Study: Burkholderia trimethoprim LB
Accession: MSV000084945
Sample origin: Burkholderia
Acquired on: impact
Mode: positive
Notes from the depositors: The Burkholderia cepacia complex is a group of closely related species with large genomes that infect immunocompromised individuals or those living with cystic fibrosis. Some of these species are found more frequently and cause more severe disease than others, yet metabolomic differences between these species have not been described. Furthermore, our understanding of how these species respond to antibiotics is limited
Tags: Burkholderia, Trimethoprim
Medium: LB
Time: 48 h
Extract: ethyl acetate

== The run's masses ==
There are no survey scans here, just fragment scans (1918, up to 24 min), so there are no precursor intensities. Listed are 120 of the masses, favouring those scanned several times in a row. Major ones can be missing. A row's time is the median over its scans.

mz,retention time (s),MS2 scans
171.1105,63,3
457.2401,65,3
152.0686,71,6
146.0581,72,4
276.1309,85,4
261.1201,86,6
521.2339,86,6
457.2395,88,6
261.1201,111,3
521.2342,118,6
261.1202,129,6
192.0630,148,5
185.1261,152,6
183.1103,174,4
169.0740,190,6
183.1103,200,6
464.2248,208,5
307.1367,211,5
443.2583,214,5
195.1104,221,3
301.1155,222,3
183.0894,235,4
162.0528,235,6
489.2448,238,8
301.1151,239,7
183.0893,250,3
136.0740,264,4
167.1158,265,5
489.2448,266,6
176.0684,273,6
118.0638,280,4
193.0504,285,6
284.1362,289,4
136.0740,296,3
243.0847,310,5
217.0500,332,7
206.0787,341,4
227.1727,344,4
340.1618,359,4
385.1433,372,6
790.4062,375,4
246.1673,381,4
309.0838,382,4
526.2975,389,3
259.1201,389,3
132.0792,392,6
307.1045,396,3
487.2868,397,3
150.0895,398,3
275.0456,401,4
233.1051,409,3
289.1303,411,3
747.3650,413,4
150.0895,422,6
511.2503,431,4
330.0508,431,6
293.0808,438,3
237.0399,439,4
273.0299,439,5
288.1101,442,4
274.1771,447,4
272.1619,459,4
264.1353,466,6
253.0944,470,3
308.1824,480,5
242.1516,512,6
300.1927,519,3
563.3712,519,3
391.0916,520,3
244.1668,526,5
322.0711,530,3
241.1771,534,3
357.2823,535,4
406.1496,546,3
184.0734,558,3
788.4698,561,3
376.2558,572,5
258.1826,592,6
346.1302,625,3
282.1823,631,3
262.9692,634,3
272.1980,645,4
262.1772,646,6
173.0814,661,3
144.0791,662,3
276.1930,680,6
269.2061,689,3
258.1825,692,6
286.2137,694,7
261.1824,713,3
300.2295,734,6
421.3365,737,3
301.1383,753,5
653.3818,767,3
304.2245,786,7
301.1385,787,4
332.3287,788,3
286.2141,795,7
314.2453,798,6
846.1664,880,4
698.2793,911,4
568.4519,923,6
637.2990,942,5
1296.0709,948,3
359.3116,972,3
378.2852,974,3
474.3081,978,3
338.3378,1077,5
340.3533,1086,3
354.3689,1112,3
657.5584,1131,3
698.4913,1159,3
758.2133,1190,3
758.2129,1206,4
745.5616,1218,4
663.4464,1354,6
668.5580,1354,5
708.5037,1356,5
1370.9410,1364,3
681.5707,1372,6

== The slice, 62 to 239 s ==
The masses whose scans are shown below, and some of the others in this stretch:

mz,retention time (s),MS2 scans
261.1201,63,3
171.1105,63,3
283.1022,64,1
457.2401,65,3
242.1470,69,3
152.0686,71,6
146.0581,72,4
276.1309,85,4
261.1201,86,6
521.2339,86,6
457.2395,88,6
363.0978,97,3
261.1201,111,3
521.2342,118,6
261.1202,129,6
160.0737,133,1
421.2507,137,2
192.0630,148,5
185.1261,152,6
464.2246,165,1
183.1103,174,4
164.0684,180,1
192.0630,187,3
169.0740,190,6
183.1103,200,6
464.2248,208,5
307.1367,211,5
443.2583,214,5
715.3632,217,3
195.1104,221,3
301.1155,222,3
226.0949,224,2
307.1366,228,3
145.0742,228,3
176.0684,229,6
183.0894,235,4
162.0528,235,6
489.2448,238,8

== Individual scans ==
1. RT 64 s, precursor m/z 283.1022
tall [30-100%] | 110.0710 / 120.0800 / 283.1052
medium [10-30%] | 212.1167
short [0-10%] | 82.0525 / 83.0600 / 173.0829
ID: Likely cyclo(tyrosyl-prolyl), O=C1NC(Cc2ccc(O)cc2)C(=O)N2CCCC12 or a close isomer (C14H16N2O3, [M+Na]+). Class: Carboxylic acids and derivatives. Another ion of the same compound would help confirm this.
Annotated peaks:
- 83.0600 = C4H7N2+
- 120.0800 = C8H10N+
- 283.1052 = C14H16N2NaO3+ precursor

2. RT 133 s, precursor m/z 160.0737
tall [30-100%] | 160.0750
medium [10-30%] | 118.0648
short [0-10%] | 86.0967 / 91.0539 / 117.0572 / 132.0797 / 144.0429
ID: Likely formula C10H9NO ([M+H]+, ion C10H10NO+).
Annotated peaks:
- 91.0539 = C7H7+
- 117.0572 = C8H7N+•
- 118.0648 = C8H8N+
- 132.0797 = C9H10N+
- 160.0750 = C10H10NO+ precursor
Ranked candidates for C10H9NO [M+H]+:
- Hydroxymethylquinoline, Cc1cc(O)c2ccccc2n1: 0.24
- 3-Acetylindole, CC(=O)c1c[nH]c2ccccc12: 0.03
- something else: 0.73

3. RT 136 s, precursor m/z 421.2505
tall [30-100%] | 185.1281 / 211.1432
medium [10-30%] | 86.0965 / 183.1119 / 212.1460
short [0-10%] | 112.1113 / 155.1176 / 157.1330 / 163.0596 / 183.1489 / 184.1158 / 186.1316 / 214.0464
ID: Candidate ion formulas, none certain: C19H37N2O8+ 0.78. Assuming C19H37N2O8+: assigned product ions: 211.1432 C11H19N2O2+, 185.1281 C9H17N2O2+, 183.1489 C10H19N2O+, 183.1119 C9H15N2O2+, 163.0596 C6H11O5+, 157.1330 C8H17N2O+, 155.1176 C8H15N2O+, 112.1113 C7H14N+, 86.0965 C5H12N+.

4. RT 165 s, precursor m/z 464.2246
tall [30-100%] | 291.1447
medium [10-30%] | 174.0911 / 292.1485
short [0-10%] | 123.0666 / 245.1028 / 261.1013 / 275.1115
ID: Likely formula C25H29N5O4 ([M+H]+, ion C25H30N5O4+).
Annotated peaks:
- 174.0911 = C11H12NO+
- 261.1013 = C17H13N2O+
- 291.1447 = C14H19N4O3+

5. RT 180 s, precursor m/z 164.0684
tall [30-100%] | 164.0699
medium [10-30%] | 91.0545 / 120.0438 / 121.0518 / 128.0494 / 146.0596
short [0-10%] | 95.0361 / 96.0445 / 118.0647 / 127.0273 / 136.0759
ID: Likely formula C9H9NO2 ([M+H]+, ion C9H10NO2+).
Annotated peaks:
- 91.0545 = C7H7+
- 95.0361 = C5H5NO+•
- 96.0445 = C5H6NO+
- 118.0647 = C8H8N+
- 120.0438 = C7H6NO+
- 121.0518 = C7H7NO+•
- 128.0494 = C9H6N+
- 136.0759 = C8H10NO+
- 146.0596 = C9H8NO+
- 164.0699 = C9H10NO2+ precursor
Ranked candidates for C9H9NO2 [M+H]+:
- 3-hydroxy-5-methyl-5,6-dihydrocyclopenta[b]pyridin-7-one, CC1CC(=O)c2ncc(O)cc21: 0.10
- CC(=O)C=Cc1cncc(O)c1 (in silico): 0.06
- something else: 0.84

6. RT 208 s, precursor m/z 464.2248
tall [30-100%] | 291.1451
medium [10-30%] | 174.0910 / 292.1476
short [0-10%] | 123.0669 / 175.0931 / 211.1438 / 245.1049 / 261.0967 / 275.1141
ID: Likely formula C25H29N5O4 ([M+H]+, ion C25H30N5O4+).
Annotated peaks:
- 174.0910 = C11H12NO+
- 275.1141 = C13H15N4O3+
- 291.1451 = C14H19N4O3+

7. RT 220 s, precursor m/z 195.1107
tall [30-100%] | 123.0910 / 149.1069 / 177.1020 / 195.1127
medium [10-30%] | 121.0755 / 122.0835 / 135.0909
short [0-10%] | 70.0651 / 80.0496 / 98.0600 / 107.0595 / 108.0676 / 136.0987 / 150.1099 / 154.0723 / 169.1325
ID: Likely formula C10H14N2O2 ([M+H]+, ion C10H15N2O2+). Class: Diazines.
Annotated peaks:
- 70.0651 = C4H8N+
- 80.0496 = C5H6N+
- 98.0600 = C5H8NO+
- 107.0595 = C6H7N2+
- 121.0755 = C7H9N2+
- 122.0835 = C7H10N2+•
- 123.0910 = C7H11N2+
- 135.0909 = C8H11N2+
- 149.1069 = C9H13N2+
- 177.1020 = C10H13N2O+
- 195.1127 = C10H15N2O2+ precursor
Ranked candidates for C10H14N2O2 [M+H]+:
- 4-(5,6-dimethylpyrazin-2-yl)butanoic acid, Cc1ncc(CCCC(=O)O)nc1C: 0.10
- Cc1cnc(C)c(CCCC(=O)O)n1 (in silico): 0.07
- Cc1cnc(CCCC(=O)O)c(C)n1 (in silico): 0.04
- something else: 0.79

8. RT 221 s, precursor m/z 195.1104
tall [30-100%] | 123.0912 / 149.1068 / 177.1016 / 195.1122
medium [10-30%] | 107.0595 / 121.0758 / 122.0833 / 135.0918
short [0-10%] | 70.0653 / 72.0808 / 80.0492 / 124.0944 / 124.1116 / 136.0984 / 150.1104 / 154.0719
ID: Likely formula C10H14N2O2 ([M+H]+, ion C10H15N2O2+).
Annotated peaks:
- 70.0653 = C4H8N+
- 80.0492 = C5H6N+
- 107.0595 = C6H7N2+
- 121.0758 = C7H9N2+
- 122.0833 = C7H10N2+•
- 123.0912 = C7H11N2+
- 135.0918 = C8H11N2+
- 149.1068 = C9H13N2+
- 177.1016 = C10H13N2O+
- 195.1122 = C10H15N2O2+ precursor

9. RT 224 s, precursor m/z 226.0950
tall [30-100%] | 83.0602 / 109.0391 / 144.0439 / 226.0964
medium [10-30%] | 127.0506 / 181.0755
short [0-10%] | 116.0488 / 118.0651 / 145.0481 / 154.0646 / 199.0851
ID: Likely formula C13H11N3O ([M+H]+, ion C13H12N3O+).
Annotated peaks:
- 83.0602 = C4H7N2+
- 109.0391 = C5H5N2O+
- 116.0488 = C8H6N+
- 118.0651 = C8H8N+
- 144.0439 = C9H6NO+
- 154.0646 = C11H8N+
- 181.0755 = C12H9N2+
- 226.0964 = C13H12N3O+ precursor
Ranked candidates for C13H11N3O [M+H]+:
- 1H-indol-3-yl-(1-methylimidazol-2-yl)methanone, Cn1ccnc1C(=O)c1c[nH]c2ccccc12: 0.10
- something else: 0.90

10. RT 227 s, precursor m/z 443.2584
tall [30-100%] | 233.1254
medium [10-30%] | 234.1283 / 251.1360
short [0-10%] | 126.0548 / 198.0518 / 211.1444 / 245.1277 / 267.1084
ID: Ion formula C22H36N4NaO4+; adduct and structure open.
Annotated peaks:
- 233.1254 = C11H18N2NaO2+
- 245.1277 = C14H17N2O2+
- 251.1360 = C11H20N2NaO3+

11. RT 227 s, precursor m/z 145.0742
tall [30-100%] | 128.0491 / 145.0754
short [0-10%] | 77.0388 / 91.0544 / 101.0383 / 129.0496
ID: Ion formula C9H9N2+; adduct and structure open. Class: Quinolines and derivatives.
Annotated peaks:
- 77.0388 = C6H5+
- 91.0544 = C7H7+
- 101.0383 = C8H5+
- 128.0491 = C9H6N+
- 145.0754 = C9H9N2+ precursor

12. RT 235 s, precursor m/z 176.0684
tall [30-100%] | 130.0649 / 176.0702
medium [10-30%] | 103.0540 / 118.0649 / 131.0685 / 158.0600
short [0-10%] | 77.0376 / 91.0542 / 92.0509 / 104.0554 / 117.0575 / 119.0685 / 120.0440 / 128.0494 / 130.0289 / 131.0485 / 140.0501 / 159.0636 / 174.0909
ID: Likely formula C10H9NO2 ([M+H]+, ion C10H10NO2+). Class: Quinolines and derivatives.
Annotated peaks:
- 103.0540 = C8H7+
- 118.0649 = C8H8N+
- 120.0440 = C7H6NO+
- 130.0649 = C9H8N+
- 158.0600 = C10H8NO+
- 176.0702 = C10H10NO2+ precursor
Ranked candidates for C10H9NO2 [M+H]+:
- 4-hydroxy-3-methyl-1H-quinolin-2-one, Cc1c(O)c2ccccc2[nH]c1=O: 0.35
- 7-hydroxy-8-methyl-1H-quinolin-2-one, Cc1c(O)ccc2ccc(=O)[nH]c12: 0.03
- something else: 0.62

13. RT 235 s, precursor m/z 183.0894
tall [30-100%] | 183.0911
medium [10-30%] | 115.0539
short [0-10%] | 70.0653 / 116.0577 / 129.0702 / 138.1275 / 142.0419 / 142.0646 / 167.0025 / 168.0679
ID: C12H10N2, seen as [M+H]+; assigned to Harman, Cc1nccc2c1[nH]c1ccccc12. Class: Harmala alkaloids.
Annotated peaks:
- 115.0539 = C9H7+
- 129.0702 = C10H9+
- 142.0646 = C10H8N+
- 168.0679 = C11H8N2+•
- 183.0911 = C12H11N2+ precursor
Ranked candidates for C12H10N2 [M+H]+:
- Harman, Cc1nccc2c1[nH]c1ccccc12: 0.91
- something else: 0.09

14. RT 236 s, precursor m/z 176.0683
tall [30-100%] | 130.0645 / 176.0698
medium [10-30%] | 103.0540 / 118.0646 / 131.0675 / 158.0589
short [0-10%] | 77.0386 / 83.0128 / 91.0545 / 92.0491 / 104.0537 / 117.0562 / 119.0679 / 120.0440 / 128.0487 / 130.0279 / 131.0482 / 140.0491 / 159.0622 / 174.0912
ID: Likely formula C10H9NO2 ([M+H]+, ion C10H10NO2+).
Annotated peaks:
- 103.0540 = C8H7+
- 118.0646 = C8H8N+
- 120.0440 = C7H6NO+
- 130.0645 = C9H8N+
- 140.0491 = C10H6N+
- 158.0589 = C10H8NO+
- 176.0698 = C10H10NO2+ precursor
Ranked candidates for C10H9NO2 [M+H]+:
- 4-hydroxy-3-methyl-1H-quinolin-2-one, Cc1c(O)c2ccccc2[nH]c1=O: 0.35
- 7-hydroxy-8-methyl-1H-quinolin-2-one, Cc1c(O)ccc2ccc(=O)[nH]c12: 0.03
- something else: 0.62

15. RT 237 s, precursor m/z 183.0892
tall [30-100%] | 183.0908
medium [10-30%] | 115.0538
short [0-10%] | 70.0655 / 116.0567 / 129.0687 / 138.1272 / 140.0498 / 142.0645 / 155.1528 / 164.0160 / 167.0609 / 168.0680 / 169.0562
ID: Ion formula C12H11N2+; adduct and structure open. Class: Harmala alkaloids.
Annotated peaks:
- 115.0538 = C9H7+
- 140.0498 = C10H6N+
- 142.0645 = C10H8N+
- 167.0609 = C11H7N2+
- 168.0680 = C11H8N2+•
- 183.0908 = C12H11N2+ precursor

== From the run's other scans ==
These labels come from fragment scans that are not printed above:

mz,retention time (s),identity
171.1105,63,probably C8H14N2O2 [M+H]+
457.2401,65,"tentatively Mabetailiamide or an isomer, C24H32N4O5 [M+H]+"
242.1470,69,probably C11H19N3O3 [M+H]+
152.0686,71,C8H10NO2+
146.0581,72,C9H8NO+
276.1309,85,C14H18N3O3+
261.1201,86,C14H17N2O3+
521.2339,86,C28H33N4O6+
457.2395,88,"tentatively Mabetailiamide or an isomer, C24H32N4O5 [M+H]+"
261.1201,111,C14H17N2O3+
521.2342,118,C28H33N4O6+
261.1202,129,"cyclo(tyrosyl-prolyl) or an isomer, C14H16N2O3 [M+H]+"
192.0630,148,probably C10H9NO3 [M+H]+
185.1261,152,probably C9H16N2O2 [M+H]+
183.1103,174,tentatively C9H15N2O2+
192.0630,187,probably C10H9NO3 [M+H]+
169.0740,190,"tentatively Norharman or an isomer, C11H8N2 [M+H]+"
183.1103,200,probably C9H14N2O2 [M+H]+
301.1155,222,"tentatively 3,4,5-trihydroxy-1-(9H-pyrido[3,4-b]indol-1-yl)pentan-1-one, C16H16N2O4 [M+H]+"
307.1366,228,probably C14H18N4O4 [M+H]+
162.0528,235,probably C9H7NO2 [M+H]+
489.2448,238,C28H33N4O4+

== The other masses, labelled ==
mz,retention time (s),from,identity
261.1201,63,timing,probably [M+H]+ of the molecule that gives 283.1022 (likely cyclo(tyrosyl-prolyl) or an isomer)
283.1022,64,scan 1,"likely cyclo(tyrosyl-prolyl) or an isomer, C14H16N2O3 [M+Na]+"
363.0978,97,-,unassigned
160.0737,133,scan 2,probably C10H9NO [M+H]+
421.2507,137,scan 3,unassigned
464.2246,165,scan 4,probably C25H29N5O4 [M+H]+
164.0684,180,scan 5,probably C9H9NO2 [M+H]+
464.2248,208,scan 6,probably C25H29N5O4 [M+H]+
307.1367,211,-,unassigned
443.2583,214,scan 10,C22H36N4NaO4+
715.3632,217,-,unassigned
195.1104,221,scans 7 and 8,probably C10H14N2O2 [M+H]+
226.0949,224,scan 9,probably C13H11N3O [M+H]+
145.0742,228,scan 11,C9H9N2+
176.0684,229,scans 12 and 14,probably C10H9NO2 [M+H]+
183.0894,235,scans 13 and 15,"Harman, C12H10N2 [M+H]+"

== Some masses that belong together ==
- At 64 s, 2 masses probably come from one molecule, likely cyclo(tyrosyl-prolyl) or an isomer (C14H16N2O3): 283.1022 [M+Na]+ and 261.1201 [M+H]+.